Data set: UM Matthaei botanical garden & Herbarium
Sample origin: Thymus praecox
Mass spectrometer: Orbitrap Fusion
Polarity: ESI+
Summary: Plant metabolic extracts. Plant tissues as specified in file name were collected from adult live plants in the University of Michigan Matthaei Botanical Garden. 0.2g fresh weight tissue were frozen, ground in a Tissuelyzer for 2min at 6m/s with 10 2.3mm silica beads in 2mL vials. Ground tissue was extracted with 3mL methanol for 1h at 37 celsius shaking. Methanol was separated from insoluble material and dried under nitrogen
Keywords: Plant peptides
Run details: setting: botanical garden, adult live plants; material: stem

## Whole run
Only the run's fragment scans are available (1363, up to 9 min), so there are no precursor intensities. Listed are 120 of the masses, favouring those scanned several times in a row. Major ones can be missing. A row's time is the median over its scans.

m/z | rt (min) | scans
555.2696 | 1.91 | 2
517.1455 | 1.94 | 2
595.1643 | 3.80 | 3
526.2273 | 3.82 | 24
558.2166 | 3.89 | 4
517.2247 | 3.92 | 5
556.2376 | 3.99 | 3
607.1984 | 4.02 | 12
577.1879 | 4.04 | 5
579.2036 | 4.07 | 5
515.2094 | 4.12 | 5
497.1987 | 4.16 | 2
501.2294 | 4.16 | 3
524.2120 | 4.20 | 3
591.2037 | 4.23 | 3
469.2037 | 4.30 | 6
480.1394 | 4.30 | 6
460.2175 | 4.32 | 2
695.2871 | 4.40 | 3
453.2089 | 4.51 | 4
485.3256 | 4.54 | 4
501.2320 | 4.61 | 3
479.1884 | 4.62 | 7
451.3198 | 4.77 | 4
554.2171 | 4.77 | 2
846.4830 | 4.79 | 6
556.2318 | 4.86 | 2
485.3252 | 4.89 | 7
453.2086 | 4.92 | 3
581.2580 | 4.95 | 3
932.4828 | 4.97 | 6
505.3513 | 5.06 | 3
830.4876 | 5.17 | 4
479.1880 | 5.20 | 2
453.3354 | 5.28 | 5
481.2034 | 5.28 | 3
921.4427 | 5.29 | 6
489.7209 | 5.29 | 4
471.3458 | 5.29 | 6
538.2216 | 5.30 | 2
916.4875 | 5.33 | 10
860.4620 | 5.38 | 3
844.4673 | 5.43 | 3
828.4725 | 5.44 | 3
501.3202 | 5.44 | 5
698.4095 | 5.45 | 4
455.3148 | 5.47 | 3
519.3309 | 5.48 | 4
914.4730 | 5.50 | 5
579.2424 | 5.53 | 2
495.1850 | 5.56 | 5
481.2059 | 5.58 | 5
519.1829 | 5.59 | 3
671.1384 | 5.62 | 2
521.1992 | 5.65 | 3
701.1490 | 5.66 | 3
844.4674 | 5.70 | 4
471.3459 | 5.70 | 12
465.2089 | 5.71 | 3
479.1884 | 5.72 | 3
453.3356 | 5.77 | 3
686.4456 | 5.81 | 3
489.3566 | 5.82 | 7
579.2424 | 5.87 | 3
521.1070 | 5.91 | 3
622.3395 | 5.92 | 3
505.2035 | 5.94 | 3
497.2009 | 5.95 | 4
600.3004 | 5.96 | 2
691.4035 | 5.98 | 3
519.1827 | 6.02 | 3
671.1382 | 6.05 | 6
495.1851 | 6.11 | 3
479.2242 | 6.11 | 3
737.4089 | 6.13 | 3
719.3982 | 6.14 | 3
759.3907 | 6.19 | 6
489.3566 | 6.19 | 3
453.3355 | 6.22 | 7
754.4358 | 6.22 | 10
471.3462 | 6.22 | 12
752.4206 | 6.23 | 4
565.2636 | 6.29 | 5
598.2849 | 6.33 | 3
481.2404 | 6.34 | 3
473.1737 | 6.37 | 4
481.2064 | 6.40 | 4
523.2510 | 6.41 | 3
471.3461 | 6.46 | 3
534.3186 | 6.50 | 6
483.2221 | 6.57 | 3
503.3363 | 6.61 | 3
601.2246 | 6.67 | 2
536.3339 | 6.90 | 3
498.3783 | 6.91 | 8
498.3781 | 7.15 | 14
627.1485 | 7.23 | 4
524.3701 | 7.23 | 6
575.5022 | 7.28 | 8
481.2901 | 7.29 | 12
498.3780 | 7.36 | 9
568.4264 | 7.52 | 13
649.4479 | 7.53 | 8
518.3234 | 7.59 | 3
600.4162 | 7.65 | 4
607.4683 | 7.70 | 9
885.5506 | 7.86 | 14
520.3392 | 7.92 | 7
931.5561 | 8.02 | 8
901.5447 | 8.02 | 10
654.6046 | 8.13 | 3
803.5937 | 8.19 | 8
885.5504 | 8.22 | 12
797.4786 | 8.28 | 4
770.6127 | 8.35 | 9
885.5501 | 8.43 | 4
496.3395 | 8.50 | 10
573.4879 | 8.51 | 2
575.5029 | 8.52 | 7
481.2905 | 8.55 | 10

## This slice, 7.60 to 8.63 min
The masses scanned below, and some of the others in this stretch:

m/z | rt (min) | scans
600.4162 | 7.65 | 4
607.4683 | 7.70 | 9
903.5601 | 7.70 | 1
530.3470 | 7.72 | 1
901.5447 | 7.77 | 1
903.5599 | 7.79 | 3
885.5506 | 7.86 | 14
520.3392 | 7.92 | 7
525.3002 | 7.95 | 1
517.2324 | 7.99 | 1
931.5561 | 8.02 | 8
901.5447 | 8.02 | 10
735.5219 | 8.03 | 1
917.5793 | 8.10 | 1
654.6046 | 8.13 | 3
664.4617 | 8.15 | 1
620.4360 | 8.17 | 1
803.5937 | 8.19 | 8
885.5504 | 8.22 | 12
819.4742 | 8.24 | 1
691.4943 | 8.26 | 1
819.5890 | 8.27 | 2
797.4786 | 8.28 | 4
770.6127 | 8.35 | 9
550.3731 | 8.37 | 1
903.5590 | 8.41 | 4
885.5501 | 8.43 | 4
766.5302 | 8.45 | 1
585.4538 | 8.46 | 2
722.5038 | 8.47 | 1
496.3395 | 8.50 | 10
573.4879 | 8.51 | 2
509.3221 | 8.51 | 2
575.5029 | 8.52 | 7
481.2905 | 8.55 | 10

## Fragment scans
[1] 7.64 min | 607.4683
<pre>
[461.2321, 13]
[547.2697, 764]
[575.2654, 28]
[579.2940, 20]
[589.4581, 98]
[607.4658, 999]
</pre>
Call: Tentative composition C40H63O4+. A better scan would help confirm this.

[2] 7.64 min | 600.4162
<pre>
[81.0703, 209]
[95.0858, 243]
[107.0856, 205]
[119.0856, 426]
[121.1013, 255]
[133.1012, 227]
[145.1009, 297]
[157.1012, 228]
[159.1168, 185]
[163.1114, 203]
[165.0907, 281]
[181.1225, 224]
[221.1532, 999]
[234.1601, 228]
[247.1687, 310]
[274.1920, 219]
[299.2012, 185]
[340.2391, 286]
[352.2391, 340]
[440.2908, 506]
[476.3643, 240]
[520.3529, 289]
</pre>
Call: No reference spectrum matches. Tentative formulas, best first: C36H59NO4P+ 0.11. Fragments with one fitting formula: 159.1168 C12H15+, 157.1012 C12H13+, 145.1009 C11H13+, 133.1012 C10H13+, 121.1013 C9H13+, 119.0856 C9H11+, 107.0856 C8H11+, 95.0858 C7H11+, 81.0703 C6H9+.

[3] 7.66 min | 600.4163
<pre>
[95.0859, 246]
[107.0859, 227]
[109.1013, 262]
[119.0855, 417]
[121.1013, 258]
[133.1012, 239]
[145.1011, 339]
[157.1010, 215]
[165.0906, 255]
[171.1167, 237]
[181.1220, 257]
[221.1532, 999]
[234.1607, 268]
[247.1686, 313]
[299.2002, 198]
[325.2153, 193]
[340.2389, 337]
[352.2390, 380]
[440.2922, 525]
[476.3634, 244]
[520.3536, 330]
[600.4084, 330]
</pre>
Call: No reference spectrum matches. Tentative formulas, best first: C36H59NO4P+ 0.11. Fragments with one fitting formula: 171.1167 C13H15+, 157.1010 C12H13+, 145.1011 C11H13+, 133.1012 C10H13+, 121.1013 C9H13+, 119.0855 C9H11+, 109.1013 C8H13+, 107.0859 C8H11+, 95.0859 C7H11+.

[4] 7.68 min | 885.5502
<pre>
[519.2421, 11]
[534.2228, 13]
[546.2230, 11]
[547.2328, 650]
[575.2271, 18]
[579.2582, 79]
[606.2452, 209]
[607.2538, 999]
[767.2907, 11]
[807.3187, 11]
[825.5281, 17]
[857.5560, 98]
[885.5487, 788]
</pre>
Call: [M+H]+ of C55H72N4O6; a weak lead is Pheophytin-b, C=Cc1c(C)c2cc3nc(c4c5[nH]c(cc6nc(cc1[nH]2)C(C=O)=C6CC)c(C)c5C(=O)C4C(=O)OC)C(CCC(=O)OCC=C(C)CCCC(C)CCCC(C)CCCC(C)C)C3C or something close to it. (p = 0.67). Class: Tetrapyrroles and derivatives.
Fragment ions: m/z 885.5487 C55H73N4O6+ precursor | m/z 857.5560 C54H73N4O5+ loss of CO | m/z 607.2538 C35H35N4O6+ | m/z 606.2452 C35H34N4O6+• | m/z 579.2582 C34H35N4O5+ | m/z 547.2328 C33H31N4O4+

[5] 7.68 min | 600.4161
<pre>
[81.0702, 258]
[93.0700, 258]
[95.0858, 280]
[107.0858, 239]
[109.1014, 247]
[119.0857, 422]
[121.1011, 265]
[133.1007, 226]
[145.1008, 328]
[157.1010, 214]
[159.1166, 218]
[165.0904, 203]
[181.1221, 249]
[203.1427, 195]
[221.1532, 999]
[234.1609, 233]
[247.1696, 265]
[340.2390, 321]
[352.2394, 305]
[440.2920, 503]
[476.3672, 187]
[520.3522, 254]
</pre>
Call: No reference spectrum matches. Tentative formulas, best first: C36H59NO4P+ 0.11. Fragments with one fitting formula: 159.1166 C12H15+, 157.1010 C12H13+, 145.1008 C11H13+, 133.1007 C10H13+, 121.1011 C9H13+, 119.0857 C9H11+, 109.1014 C8H13+, 107.0858 C8H11+, 95.0858 C7H11+, 93.0700 C7H9+, 81.0702 C6H9+.

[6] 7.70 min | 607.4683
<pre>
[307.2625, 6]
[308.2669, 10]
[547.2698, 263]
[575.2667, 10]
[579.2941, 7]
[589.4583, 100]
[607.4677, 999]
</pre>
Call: Tentative composition C40H63O4+. A better scan would help confirm this.

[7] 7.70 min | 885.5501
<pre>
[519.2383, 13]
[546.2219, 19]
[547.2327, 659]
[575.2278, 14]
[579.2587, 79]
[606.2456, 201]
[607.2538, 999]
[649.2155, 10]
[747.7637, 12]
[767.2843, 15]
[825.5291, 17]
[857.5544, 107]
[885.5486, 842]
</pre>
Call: [M+H]+ of C55H72N4O6; a weak lead is Pheophytin-b, C=Cc1c(C)c2cc3nc(c4c5[nH]c(cc6nc(cc1[nH]2)C(C=O)=C6CC)c(C)c5C(=O)C4C(=O)OC)C(CCC(=O)OCC=C(C)CCCC(C)CCCC(C)CCCC(C)C)C3C or something close to it. (p = 0.67).
Fragment ions: m/z 885.5486 C55H73N4O6+ precursor | m/z 857.5544 C54H73N4O5+ loss of CO | m/z 607.2538 C35H35N4O6+ | m/z 606.2456 C35H34N4O6+• | m/z 579.2587 C34H35N4O5+ | m/z 547.2327 C33H31N4O4+

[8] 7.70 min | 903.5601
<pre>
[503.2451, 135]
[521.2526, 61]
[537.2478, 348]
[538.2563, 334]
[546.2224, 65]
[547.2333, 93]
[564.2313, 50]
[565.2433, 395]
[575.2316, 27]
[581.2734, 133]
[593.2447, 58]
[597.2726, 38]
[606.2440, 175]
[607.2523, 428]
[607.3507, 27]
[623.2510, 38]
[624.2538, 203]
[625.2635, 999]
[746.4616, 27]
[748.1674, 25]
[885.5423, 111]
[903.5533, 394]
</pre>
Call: [M+H]+ of C55H74N4O7; a weak lead is C=Cc1c(C)c2cc3nc(c4c5nc(cc6[nH]c(cc1[nH]2)c(C)c6CC)C(C)=C5C(=O)OC4(O)C(=O)OC)C(CCC(=O)OCC=C(C)CCCC(C)CCCC(C)CCCC(C)C)C3C or something close to it. (p = 0.62).
Fragment ions: m/z 903.5533 C55H75N4O7+ precursor | m/z 625.2635 C35H37N4O7+ | m/z 624.2538 C35H36N4O7+• | m/z 607.2523 C35H35N4O6+ | m/z 606.2440 C35H34N4O6+• | m/z 581.2734 C34H37N4O5+ | m/z 565.2433 C33H33N4O5+ | m/z 547.2333 C33H31N4O4+ | m/z 546.2224 C30H32N3O7+ | m/z 537.2478 C32H33N4O4+

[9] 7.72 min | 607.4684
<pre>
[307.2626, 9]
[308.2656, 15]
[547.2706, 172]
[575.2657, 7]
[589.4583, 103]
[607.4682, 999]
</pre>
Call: Tentative composition C40H63O4+. A better scan would help confirm this.

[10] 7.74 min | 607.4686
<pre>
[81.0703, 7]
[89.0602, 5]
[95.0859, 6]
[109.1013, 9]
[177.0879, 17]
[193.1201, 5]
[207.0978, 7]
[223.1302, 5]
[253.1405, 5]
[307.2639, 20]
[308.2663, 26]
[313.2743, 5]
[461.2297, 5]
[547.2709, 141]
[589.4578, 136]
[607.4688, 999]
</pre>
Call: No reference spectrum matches. No formula scored well. Mass differences fit H2O to 589.4578. Fragments with one fitting formula: 109.1013 C8H13+.

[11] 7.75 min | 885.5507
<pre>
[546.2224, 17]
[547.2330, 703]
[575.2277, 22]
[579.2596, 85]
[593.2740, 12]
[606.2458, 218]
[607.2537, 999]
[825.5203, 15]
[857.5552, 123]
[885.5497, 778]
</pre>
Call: [M+H]+ of C55H72N4O6; a weak lead is Pheophytin-b, C=Cc1c(C)c2cc3nc(c4c5[nH]c(cc6nc(cc1[nH]2)C(C=O)=C6CC)c(C)c5C(=O)C4C(=O)OC)C(CCC(=O)OCC=C(C)CCCC(C)CCCC(C)CCCC(C)C)C3C or something close to it. (p = 0.67).
Fragment ions: m/z 885.5497 C55H73N4O6+ precursor | m/z 857.5552 C54H73N4O5+ loss of CO | m/z 607.2537 C35H35N4O6+ | m/z 606.2458 C35H34N4O6+• | m/z 579.2596 C34H35N4O5+ | m/z 547.2330 C33H31N4O4+

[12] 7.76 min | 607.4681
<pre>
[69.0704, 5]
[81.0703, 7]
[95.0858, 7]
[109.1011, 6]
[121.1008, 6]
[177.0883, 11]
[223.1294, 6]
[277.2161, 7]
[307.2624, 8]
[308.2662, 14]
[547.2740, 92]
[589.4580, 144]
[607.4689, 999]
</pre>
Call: Tentative composition C38H64NaO4+. This ion alone may not settle the call. (p = 0.66).
Fragment ions: m/z 607.4689 C38H64NaO4+ precursor | m/z 589.4580 C38H62NaO3+ loss of H2O | m/z 307.2624 C20H35O2+ | m/z 277.2161 C18H29O2+ | m/z 223.1294 C11H20NaO3+ | m/z 177.0883 C9H14NaO2+ | m/z 109.1011 C8H13+ | m/z 95.0858 C7H11+ | m/z 81.0703 C6H9+

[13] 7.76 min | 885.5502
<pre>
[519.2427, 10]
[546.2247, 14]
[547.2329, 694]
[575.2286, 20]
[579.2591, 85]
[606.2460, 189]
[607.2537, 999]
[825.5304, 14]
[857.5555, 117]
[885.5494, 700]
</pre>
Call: [M+H]+ of C55H72N4O6; a weak lead is Pheophytin-b, C=Cc1c(C)c2cc3nc(c4c5[nH]c(cc6nc(cc1[nH]2)C(C=O)=C6CC)c(C)c5C(=O)C4C(=O)OC)C(CCC(=O)OCC=C(C)CCCC(C)CCCC(C)CCCC(C)C)C3C or something close to it. (p = 0.67).
Fragment ions: m/z 885.5494 C55H73N4O6+ precursor | m/z 857.5555 C54H73N4O5+ loss of CO | m/z 607.2537 C35H35N4O6+ | m/z 606.2460 C35H34N4O6+• | m/z 579.2591 C34H35N4O5+ | m/z 547.2329 C33H31N4O4+

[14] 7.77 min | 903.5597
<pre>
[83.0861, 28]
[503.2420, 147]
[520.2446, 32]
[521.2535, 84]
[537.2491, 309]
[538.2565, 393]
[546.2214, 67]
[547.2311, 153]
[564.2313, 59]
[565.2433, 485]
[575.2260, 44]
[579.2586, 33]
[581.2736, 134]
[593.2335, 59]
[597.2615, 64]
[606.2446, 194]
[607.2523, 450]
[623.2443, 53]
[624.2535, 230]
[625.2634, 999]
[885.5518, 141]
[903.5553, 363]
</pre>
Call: [M+H]+ of C55H74N4O7; a weak lead is C=Cc1c(C)c2cc3nc(c4c5nc(cc6[nH]c(cc1[nH]2)c(C)c6CC)C(C)=C5C(=O)OC4(O)C(=O)OC)C(CCC(=O)OCC=C(C)CCCC(C)CCCC(C)CCCC(C)C)C3C or something close to it. (p = 0.62). Class: Tetrapyrroles and derivatives.
Fragment ions: m/z 903.5553 C55H75N4O7+ precursor | m/z 885.5518 C55H73N4O6+ loss of H2O | m/z 625.2634 C35H37N4O7+ | m/z 607.2523 C35H35N4O6+ | m/z 606.2446 C37H36NO7+ | m/z 597.2615 C35H37N2O7+ | m/z 581.2736 C34H37N4O5+ | m/z 575.2260 C34H31N4O5+ | m/z 565.2433 C33H33N4O5+ | m/z 546.2214 C30H32N3O7+ | m/z 537.2491 C32H33N4O4+

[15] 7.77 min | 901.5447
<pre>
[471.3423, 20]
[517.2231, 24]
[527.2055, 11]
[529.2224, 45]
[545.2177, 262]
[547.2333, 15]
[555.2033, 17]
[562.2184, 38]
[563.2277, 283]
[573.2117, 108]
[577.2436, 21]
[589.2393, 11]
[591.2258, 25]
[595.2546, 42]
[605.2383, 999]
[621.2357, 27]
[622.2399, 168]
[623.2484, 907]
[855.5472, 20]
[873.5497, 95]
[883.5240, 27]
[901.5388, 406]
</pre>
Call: Tentative composition C55H73N4O7+. (p = 0.64).
Candidates for C55H72N4O7 [M+H]+, with the chance of each: C=Cc1c(C)c2cc3nc(c4c5[nH]c(cc6nc(cc1[nH]2)C(C=O)=C6CC)c(C)c5C(=O)C4(O)C(=O)OC)C(CCC(=O)OCC=C(C)CCCC(C)CCCC(C)CCCC(C)C)C3C: 0.43 | none of these: 0.57
Fragment ions: m/z 901.5388 C55H73N4O7+ precursor | m/z 873.5497 C54H73N4O6+ loss of CO | m/z 623.2484 C35H35N4O7+ | m/z 622.2399 C35H34N4O7+• | m/z 605.2383 C35H33N4O6+ | m/z 595.2546 C34H35N4O6+ | m/z 573.2117 C34H29N4O5+ | m/z 563.2277 C33H31N4O5+ | m/z 545.2177 C33H29N4O4+

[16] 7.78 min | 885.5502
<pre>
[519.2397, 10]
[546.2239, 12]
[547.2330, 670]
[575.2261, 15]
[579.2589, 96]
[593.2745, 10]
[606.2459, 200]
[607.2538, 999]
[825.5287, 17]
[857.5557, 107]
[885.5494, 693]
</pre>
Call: [M+H]+ of C55H72N4O6; a weak lead is Pheophytin-b, C=Cc1c(C)c2cc3nc(c4c5[nH]c(cc6nc(cc1[nH]2)C(C=O)=C6CC)c(C)c5C(=O)C4C(=O)OC)C(CCC(=O)OCC=C(C)CCCC(C)CCCC(C)CCCC(C)C)C3C or something close to it. (p = 0.67).
Fragment ions: m/z 885.5494 C55H73N4O6+ precursor | m/z 857.5557 C54H73N4O5+ loss of CO | m/z 607.2538 C35H35N4O6+ | m/z 606.2459 C35H34N4O6+• | m/z 579.2589 C34H35N4O5+ | m/z 547.2330 C33H31N4O4+

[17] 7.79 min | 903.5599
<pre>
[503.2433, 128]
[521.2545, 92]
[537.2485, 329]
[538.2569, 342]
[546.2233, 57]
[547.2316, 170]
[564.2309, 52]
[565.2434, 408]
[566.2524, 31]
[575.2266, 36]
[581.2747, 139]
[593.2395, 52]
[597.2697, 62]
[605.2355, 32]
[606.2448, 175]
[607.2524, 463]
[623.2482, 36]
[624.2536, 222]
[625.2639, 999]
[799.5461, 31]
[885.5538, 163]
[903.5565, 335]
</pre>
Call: [M+H]+ of C55H74N4O7; a weak lead is C=Cc1c(C)c2cc3nc(c4c5nc(cc6[nH]c(cc1[nH]2)c(C)c6CC)C(C)=C5C(=O)OC4(O)C(=O)OC)C(CCC(=O)OCC=C(C)CCCC(C)CCCC(C)CCCC(C)C)C3C or something close to it. (p = 0.62). Class: Tetrapyrroles and derivatives.
Fragment ions: m/z 903.5565 C55H75N4O7+ precursor | m/z 885.5538 C55H73N4O6+ loss of H2O | m/z 625.2639 C35H37N4O7+ | m/z 607.2524 C35H35N4O6+ | m/z 606.2448 C37H36NO7+ | m/z 597.2697 C34H37N4O6+ | m/z 593.2395 C34H33N4O6+ | m/z 581.2747 C34H37N4O5+ | m/z 565.2434 C33H33N4O5+ | m/z 547.2316 C33H31N4O4+ | m/z 546.2233 C30H32N3O7+ | m/z 538.2569 C34H36NO5+ | m/z 537.2485 C32H33N4O4+

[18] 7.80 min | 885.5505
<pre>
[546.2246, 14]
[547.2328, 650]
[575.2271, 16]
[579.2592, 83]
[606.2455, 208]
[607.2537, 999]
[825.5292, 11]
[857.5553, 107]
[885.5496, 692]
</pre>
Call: [M+H]+ of C55H72N4O6; a weak lead is Pheophytin-b, C=Cc1c(C)c2cc3nc(c4c5[nH]c(cc6nc(cc1[nH]2)C(C=O)=C6CC)c(C)c5C(=O)C4C(=O)OC)C(CCC(=O)OCC=C(C)CCCC(C)CCCC(C)CCCC(C)C)C3C or something close to it. (p = 0.67). Class: Tetrapyrroles and derivatives.
Fragment ions: m/z 885.5496 C55H73N4O6+ precursor | m/z 857.5553 C54H73N4O5+ loss of CO | m/z 607.2537 C35H35N4O6+ | m/z 606.2455 C35H34N4O6+• | m/z 579.2592 C34H35N4O5+ | m/z 547.2328 C33H31N4O4+

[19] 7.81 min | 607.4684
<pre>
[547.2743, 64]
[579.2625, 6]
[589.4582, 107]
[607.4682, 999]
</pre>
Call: Tentative composition C40H63O4+. A better scan would help confirm this. (p = 0.64).
Fragment ions: m/z 607.4682 C40H63O4+ precursor | m/z 589.4582 C40H61O3+ loss of H2O

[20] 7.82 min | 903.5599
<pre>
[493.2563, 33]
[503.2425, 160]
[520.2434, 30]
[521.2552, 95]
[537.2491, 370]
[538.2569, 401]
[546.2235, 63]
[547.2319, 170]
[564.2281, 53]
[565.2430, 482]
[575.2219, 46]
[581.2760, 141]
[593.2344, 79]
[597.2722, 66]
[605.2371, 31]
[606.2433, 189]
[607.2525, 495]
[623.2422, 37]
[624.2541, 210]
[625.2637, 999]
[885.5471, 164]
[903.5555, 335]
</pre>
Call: [M+H]+ of C55H74N4O7; a weak lead is C=Cc1c(C)c2cc3nc(c4c5nc(cc6[nH]c(cc1[nH]2)c(C)c6CC)C(C)=C5C(=O)OC4(O)C(=O)OC)C(CCC(=O)OCC=C(C)CCCC(C)CCCC(C)CCCC(C)C)C3C or something close to it. (p = 0.62). Class: Tetrapyrroles and derivatives.
Fragment ions: m/z 903.5555 C55H75N4O7+ precursor | m/z 885.5471 C55H73N4O6+ loss of H2O | m/z 625.2637 C35H37N4O7+ | m/z 624.2541 C35H36N4O7+• | m/z 607.2525 C35H35N4O6+ | m/z 606.2433 C35H34N4O6+• | m/z 597.2722 C34H37N4O6+ | m/z 581.2760 C34H37N4O5+ | m/z 565.2430 C33H33N4O5+ | m/z 547.2319 C33H31N4O4+ | m/z 546.2235 C30H32N3O7+ | m/z 538.2569 C34H36NO5+ | m/z 537.2491 C32H33N4O4+

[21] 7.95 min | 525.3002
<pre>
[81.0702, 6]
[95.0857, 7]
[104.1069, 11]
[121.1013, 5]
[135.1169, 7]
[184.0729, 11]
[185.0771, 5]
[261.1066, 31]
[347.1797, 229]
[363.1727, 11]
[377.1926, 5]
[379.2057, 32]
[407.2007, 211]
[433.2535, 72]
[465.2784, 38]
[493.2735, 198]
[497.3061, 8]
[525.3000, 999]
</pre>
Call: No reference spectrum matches. Tentative formulas, best first: C27H45N2O6S+ 0.20. Mass differences fit CH4O to 493.2735, C2H4O2 to 465.2784.

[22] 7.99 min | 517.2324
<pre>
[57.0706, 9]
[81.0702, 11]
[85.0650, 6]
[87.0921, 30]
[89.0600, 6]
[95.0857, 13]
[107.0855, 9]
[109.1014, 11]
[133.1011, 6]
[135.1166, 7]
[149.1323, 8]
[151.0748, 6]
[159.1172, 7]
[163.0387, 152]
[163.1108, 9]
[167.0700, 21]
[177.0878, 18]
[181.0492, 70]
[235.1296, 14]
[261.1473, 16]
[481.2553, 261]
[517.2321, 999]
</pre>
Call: Tentative composition C27H39ClNaO6+. This ion alone may not settle the call. (p = 0.71).
Fragment ions: m/z 517.2321 C27H39ClNaO6+ precursor | m/z 481.2553 C27H38NaO6+ loss of HCl | m/z 261.1473 C16H21O3+ | m/z 235.1296 C12H20NaO3+ | m/z 181.0492 C9H9O4+ | m/z 177.0878 C9H14NaO2+ | m/z 167.0700 C9H11O3+ | m/z 163.0387 C9H7O3+ | m/z 109.1014 C8H13+ | m/z 95.0857 C7H11+ | m/z 81.0702 C6H9+

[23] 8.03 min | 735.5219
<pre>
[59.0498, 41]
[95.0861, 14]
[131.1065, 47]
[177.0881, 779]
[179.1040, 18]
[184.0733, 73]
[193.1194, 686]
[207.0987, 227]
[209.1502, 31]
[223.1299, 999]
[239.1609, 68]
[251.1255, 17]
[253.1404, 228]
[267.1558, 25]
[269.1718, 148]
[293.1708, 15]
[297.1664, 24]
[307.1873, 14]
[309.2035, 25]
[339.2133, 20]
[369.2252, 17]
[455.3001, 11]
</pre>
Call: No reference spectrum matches. Tentative formulas, best first: C37H76NaO12+ 0.23.

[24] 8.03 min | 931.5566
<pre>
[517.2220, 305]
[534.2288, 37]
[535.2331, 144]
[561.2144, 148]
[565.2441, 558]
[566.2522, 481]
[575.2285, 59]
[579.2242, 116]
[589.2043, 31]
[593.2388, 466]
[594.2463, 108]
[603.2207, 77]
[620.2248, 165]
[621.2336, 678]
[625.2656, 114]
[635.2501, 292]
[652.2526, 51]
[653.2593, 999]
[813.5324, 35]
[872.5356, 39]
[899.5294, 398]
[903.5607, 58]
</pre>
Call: Tentative composition C56H75N4O8+. (p = 0.54).
Candidates for C56H74N4O8 [M+H]+, with the chance of each: C=CC1=C(C)C2=NC1=CC1=NC(=C(CC)C1=CO)C=C1N=C3C(=C1C)C(=O)OC(OC)(C(=O)OC)C3=C1NC(=C2)C(C)C1CCC(=O)OCC=C(C)CCCC(C)CCCC(C)CCCC(C)C: 0.16 | C=CC1=C(C)C2=NC1=CC1=NC(=C(CC)C1=CO)C=C1N=C(C(C(=O)OC)=C1C)C(C(=O)C(=O)OC)=C1NC(=C2)C(C)C1CCC(=O)OCC=C(C)CCCC(C)CCCC(C)CCCC(C)C: 0.13 | none of these: 0.71
Fragment ions: m/z 903.5607 C55H75N4O7+ loss of CO | m/z 899.5294 C55H71N4O7+ loss of CH4O | m/z 653.2593 C36H37N4O8+ | m/z 635.2501 C36H35N4O7+ | m/z 625.2656 C35H37N4O7+ | m/z 621.2336 C35H33N4O7+ | m/z 620.2248 C37H34NO8+ | m/z 603.2207 C35H31N4O6+ | m/z 594.2463 C36H36NO7+ | m/z 593.2388 C34H33N4O6+ | m/z 579.2242 C33H31N4O6+ | m/z 575.2285 C34H31N4O5+ | m/z 566.2522 C35H36NO6+ | m/z 565.2441 C33H33N4O5+ | m/z 561.2144 C33H29N4O5+

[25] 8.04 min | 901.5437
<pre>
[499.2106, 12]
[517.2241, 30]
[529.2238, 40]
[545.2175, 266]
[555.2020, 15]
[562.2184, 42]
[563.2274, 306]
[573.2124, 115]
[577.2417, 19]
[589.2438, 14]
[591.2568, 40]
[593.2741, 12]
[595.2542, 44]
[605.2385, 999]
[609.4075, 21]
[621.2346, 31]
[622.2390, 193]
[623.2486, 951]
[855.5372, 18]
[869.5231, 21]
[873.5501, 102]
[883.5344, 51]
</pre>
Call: Tentative composition C55H73N4O7+. (p = 0.64).
Candidates for C55H72N4O7 [M+H]+, with the chance of each: C=Cc1c(C)c2cc3nc(c4c5[nH]c(cc6nc(cc1[nH]2)C(C=O)=C6CC)c(C)c5C(=O)C4(O)C(=O)OC)C(CCC(=O)OCC=C(C)CCCC(C)CCCC(C)CCCC(C)C)C3C: 0.43 | none of these: 0.57
Fragment ions: m/z 883.5344 C55H71N4O6+ loss of H2O | m/z 873.5501 C54H73N4O6+ loss of CO | m/z 623.2486 C35H35N4O7+ | m/z 622.2390 C35H34N4O7+• | m/z 605.2385 C35H33N4O6+ | m/z 595.2542 C34H35N4O6+ | m/z 591.2568 C35H35N4O5+ | m/z 573.2124 C34H29N4O5+ | m/z 563.2274 C33H31N4O5+ | m/z 545.2175 C33H29N4O4+

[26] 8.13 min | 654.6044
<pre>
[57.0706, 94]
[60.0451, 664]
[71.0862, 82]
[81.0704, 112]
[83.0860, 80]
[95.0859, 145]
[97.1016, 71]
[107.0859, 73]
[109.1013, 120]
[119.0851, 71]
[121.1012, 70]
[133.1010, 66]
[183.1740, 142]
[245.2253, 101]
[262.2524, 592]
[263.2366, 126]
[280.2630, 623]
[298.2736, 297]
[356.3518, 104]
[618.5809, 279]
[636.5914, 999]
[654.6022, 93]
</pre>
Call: C40H80NO5+; most likely C40H79NO5 as [M+H]+. No structure assigned. (p = 0.99).
Fragment ions: m/z 654.6022 C40H80NO5+ precursor | m/z 636.5914 C40H78NO4+ loss of H2O | m/z 618.5809 C40H76NO3+ loss of 2 H2O | m/z 356.3518 C22H46NO2+ | m/z 298.2736 C18H36NO2+ | m/z 280.2630 C18H34NO+ | m/z 263.2366 C18H31O+ | m/z 262.2524 C18H32N+ | m/z 245.2253 C18H29+ | m/z 183.1740 C12H23O+ | m/z 133.1010 C10H13+ | m/z 121.1012 C9H13+ | m/z 119.0851 C9H11+ | m/z 109.1013 C8H13+ | m/z 107.0859 C8H11+ | m/z 97.1016 C7H13+ | m/z 95.0859 C7H11+ | m/z 83.0860 C6H11+ | m/z 81.0704 C6H9+ | m/z 71.0862 C5H11+ | m/z 60.0451 C2H6NO+ | m/z 57.0706 C4H9+

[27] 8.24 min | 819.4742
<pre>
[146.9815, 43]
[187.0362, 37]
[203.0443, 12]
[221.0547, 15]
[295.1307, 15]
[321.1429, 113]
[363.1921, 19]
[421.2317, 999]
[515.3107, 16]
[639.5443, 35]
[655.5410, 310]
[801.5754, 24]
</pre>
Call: Tentative composition C36H78NaO14P2+. (p = 0.82). Class: Organic phosphoric acids and derivatives.
Fragment ions: m/z 421.2317 C18H39NaO7P+ | m/z 321.1429 C12H27NaO6P+

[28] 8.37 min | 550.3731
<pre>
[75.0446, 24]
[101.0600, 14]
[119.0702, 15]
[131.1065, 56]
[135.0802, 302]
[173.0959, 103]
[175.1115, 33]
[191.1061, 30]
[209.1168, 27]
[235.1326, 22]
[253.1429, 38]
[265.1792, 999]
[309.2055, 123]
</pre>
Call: [M+NH4]+ of C31H48O7; best candidate, uncertain: CCCCOCCOCC(O)COc1ccc(C(C)(C)c2ccc(OCC(O)COCCCC)cc2)cc1. (p = 0.65). Class: Benzene and substituted derivatives.
Candidates for C31H48O7 [M+NH4]+, with the chance of each: CCCCOCCOCC(O)COc1ccc(C(C)(C)c2ccc(OCC(O)COCCCC)cc2)cc1: 0.65 | CC(C)COCCOCC(O)COc1ccc(C(C)(C)c2ccc(OCC(O)COCC(C)C)cc2)cc1 (in silico): 0.03 | none of these: 0.32
Fragment ions: m/z 309.2055 C18H29O4+ | m/z 265.1792 C16H25O3+ | m/z 173.0959 C12H13O+ | m/z 135.0802 C9H11O+ | m/z 131.1065 C7H15O2+

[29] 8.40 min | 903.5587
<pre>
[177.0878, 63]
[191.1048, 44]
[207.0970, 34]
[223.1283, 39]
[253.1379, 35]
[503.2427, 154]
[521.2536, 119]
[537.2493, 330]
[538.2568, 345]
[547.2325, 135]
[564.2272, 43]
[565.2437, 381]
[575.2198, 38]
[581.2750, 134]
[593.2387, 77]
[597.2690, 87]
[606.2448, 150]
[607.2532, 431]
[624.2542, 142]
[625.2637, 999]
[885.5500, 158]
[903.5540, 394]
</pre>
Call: [M+H]+ of C55H74N4O7; a weak lead is C=Cc1c(C)c2cc3nc(c4c5nc(cc6[nH]c(cc1[nH]2)c(C)c6CC)C(C)=C5C(=O)OC4(O)C(=O)OC)C(CCC(=O)OCC=C(C)CCCC(C)CCCC(C)CCCC(C)C)C3C or something close to it. (p = 0.61).
Fragment ions: m/z 903.5540 C55H75N4O7+ precursor | m/z 885.5500 C55H73N4O6+ loss of H2O | m/z 625.2637 C35H37N4O7+ | m/z 624.2542 C35H36N4O7+• | m/z 607.2532 C35H35N4O6+ | m/z 606.2448 C37H36NO7+ | m/z 597.2690 C34H37N4O6+ | m/z 593.2387 C34H33N4O6+ | m/z 581.2750 C34H37N4O5+ | m/z 565.2437 C33H33N4O5+ | m/z 547.2325 C33H31N4O4+ | m/z 537.2493 C32H33N4O4+

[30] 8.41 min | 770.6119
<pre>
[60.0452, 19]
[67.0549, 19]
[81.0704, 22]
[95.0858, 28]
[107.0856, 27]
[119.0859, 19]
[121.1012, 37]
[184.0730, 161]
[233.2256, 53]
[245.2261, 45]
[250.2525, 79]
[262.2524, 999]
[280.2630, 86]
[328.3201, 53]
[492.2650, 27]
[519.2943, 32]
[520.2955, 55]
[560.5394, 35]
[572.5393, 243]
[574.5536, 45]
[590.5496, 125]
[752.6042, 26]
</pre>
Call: Lipid HexCer 38:2;O3 (C44H83NO9, [M+H]+); chains and positions are not fixed. (p = 0.94).
Fragment ions: m/z 590.5496 C38H72NO3+ loss of C6H12O6 | m/z 574.5536 C38H72NO2+ loss of C6H12O7 | m/z 572.5393 C38H70NO2+ loss of C6H14O7 | m/z 328.3201 C20H42NO2+ | m/z 280.2630 C18H34NO+ | m/z 262.2524 C18H32N+ | m/z 250.2525 C17H32N+ | m/z 245.2261 C18H29+ | m/z 233.2256 C17H29+

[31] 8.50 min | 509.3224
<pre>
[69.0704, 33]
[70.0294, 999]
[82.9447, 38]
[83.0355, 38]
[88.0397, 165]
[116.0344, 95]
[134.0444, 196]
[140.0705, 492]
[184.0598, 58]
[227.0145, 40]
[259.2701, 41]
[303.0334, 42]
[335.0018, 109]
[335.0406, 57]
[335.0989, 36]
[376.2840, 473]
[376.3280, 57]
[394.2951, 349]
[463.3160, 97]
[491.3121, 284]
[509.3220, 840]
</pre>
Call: C27H45N2O7+; most likely C27H44N2O7 as [M+H]+. No structure assigned. (p = 0.76).
Fragment ions: m/z 509.3220 C27H45N2O7+ precursor | m/z 491.3121 C27H43N2O6+ loss of H2O | m/z 463.3160 C26H43N2O5+ loss of CH2O2 | m/z 394.2951 C23H40NO4+ loss of C4H5NO3 | m/z 376.2840 C23H38NO3+ loss of C4H7NO4 | m/z 184.0598 C8H10NO4+ | m/z 140.0705 C7H10NO2+ | m/z 134.0444 C4H8NO4+ | m/z 116.0344 C4H6NO3+ | m/z 88.0397 C3H6NO2+ | m/z 70.0294 C3H4NO+

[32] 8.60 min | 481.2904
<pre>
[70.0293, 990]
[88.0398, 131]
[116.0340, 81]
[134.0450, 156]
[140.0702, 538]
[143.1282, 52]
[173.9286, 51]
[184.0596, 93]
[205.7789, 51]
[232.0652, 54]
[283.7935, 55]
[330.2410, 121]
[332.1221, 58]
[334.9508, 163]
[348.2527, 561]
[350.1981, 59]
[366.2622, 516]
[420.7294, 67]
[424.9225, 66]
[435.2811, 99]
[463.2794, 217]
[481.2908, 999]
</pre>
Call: C25H41N2O7+; most likely C25H40N2O7 as [M+H]+. No structure assigned. (p = 0.85).
Fragment ions: m/z 481.2908 C25H41N2O7+ precursor | m/z 463.2794 C25H39N2O6+ loss of H2O | m/z 366.2622 C21H36NO4+ loss of C4H5NO3 | m/z 348.2527 C21H34NO3+ loss of C4H7NO4 | m/z 330.2410 C21H32NO2+ loss of C4H9NO5 | m/z 184.0596 C8H10NO4+ | m/z 140.0702 C7H10NO2+ | m/z 134.0450 C4H8NO4+ | m/z 116.0340 C4H6NO3+ | m/z 88.0398 C3H6NO2+ | m/z 70.0293 C3H4NO+

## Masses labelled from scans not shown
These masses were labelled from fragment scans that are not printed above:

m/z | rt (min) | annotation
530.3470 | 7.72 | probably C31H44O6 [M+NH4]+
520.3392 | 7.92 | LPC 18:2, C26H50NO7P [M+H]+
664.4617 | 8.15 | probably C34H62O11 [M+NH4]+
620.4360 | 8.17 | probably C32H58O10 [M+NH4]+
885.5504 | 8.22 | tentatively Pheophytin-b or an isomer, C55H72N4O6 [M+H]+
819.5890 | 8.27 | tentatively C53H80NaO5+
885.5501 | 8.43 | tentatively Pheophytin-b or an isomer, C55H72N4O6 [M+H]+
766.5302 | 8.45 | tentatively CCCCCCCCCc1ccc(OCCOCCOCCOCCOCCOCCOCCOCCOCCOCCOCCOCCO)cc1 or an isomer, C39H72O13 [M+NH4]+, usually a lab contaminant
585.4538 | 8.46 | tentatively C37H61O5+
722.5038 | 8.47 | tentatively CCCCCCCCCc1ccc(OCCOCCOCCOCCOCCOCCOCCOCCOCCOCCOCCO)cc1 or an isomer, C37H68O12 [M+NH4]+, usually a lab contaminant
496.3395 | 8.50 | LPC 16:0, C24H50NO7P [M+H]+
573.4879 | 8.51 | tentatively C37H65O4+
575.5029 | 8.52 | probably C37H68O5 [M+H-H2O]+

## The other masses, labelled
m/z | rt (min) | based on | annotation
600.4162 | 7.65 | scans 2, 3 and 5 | unassigned
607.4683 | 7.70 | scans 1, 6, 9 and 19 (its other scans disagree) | tentatively C40H63O4+
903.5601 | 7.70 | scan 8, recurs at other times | tentatively C=Cc1c(C)c2cc3nc(c4c5nc(cc6[nH]c(cc1[nH]2)c(C)c6CC)C(C)=C5C(=O)OC4(O)C(=O)OC)C(CCC(=O)OCC=C(C)CCCC(C)CCCC(C)CCCC(C)C)C3C or an isomer, C55H74N4O7 [M+H]+ (perhaps background, or a peak's tail)
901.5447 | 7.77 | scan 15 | tentatively C55H73N4O7+
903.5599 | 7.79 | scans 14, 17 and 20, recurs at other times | tentatively C=Cc1c(C)c2cc3nc(c4c5nc(cc6[nH]c(cc1[nH]2)c(C)c6CC)C(C)=C5C(=O)OC4(O)C(=O)OC)C(CCC(=O)OCC=C(C)CCCC(C)CCCC(C)CCCC(C)C)C3C or an isomer, C55H74N4O7 [M+H]+ (perhaps background, or a peak's tail)
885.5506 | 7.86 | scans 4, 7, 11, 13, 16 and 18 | tentatively Pheophytin-b or an isomer, C55H72N4O6 [M+H]+
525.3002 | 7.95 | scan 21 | unassigned
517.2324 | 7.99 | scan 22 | tentatively C27H39ClNaO6+
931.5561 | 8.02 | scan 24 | tentatively C56H75N4O8+
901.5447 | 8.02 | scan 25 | tentatively C55H73N4O7+
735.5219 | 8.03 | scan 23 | unassigned
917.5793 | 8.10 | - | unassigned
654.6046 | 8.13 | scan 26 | probably C40H79NO5 [M+H]+
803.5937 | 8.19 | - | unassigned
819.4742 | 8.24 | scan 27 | tentatively C36H78NaO14P2+
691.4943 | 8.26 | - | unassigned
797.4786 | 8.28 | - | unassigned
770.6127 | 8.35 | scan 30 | HexCer 38:2;O3, C44H83NO9 [M+H]+
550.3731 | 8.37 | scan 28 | tentatively CCCCOCCOCC(O)COc1ccc(C(C)(C)c2ccc(OCC(O)COCCCC)cc2)cc1, C31H48O7 [M+NH4]+, usually a lab contaminant
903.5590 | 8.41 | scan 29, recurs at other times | tentatively C=Cc1c(C)c2cc3nc(c4c5nc(cc6[nH]c(cc1[nH]2)c(C)c6CC)C(C)=C5C(=O)OC4(O)C(=O)OC)C(CCC(=O)OCC=C(C)CCCC(C)CCCC(C)CCCC(C)C)C3C or an isomer, C55H74N4O7 [M+H]+ (perhaps background, or a peak's tail)
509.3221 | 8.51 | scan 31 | probably C27H44N2O7 [M+H]+
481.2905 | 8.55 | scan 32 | probably C25H40N2O7 [M+H]+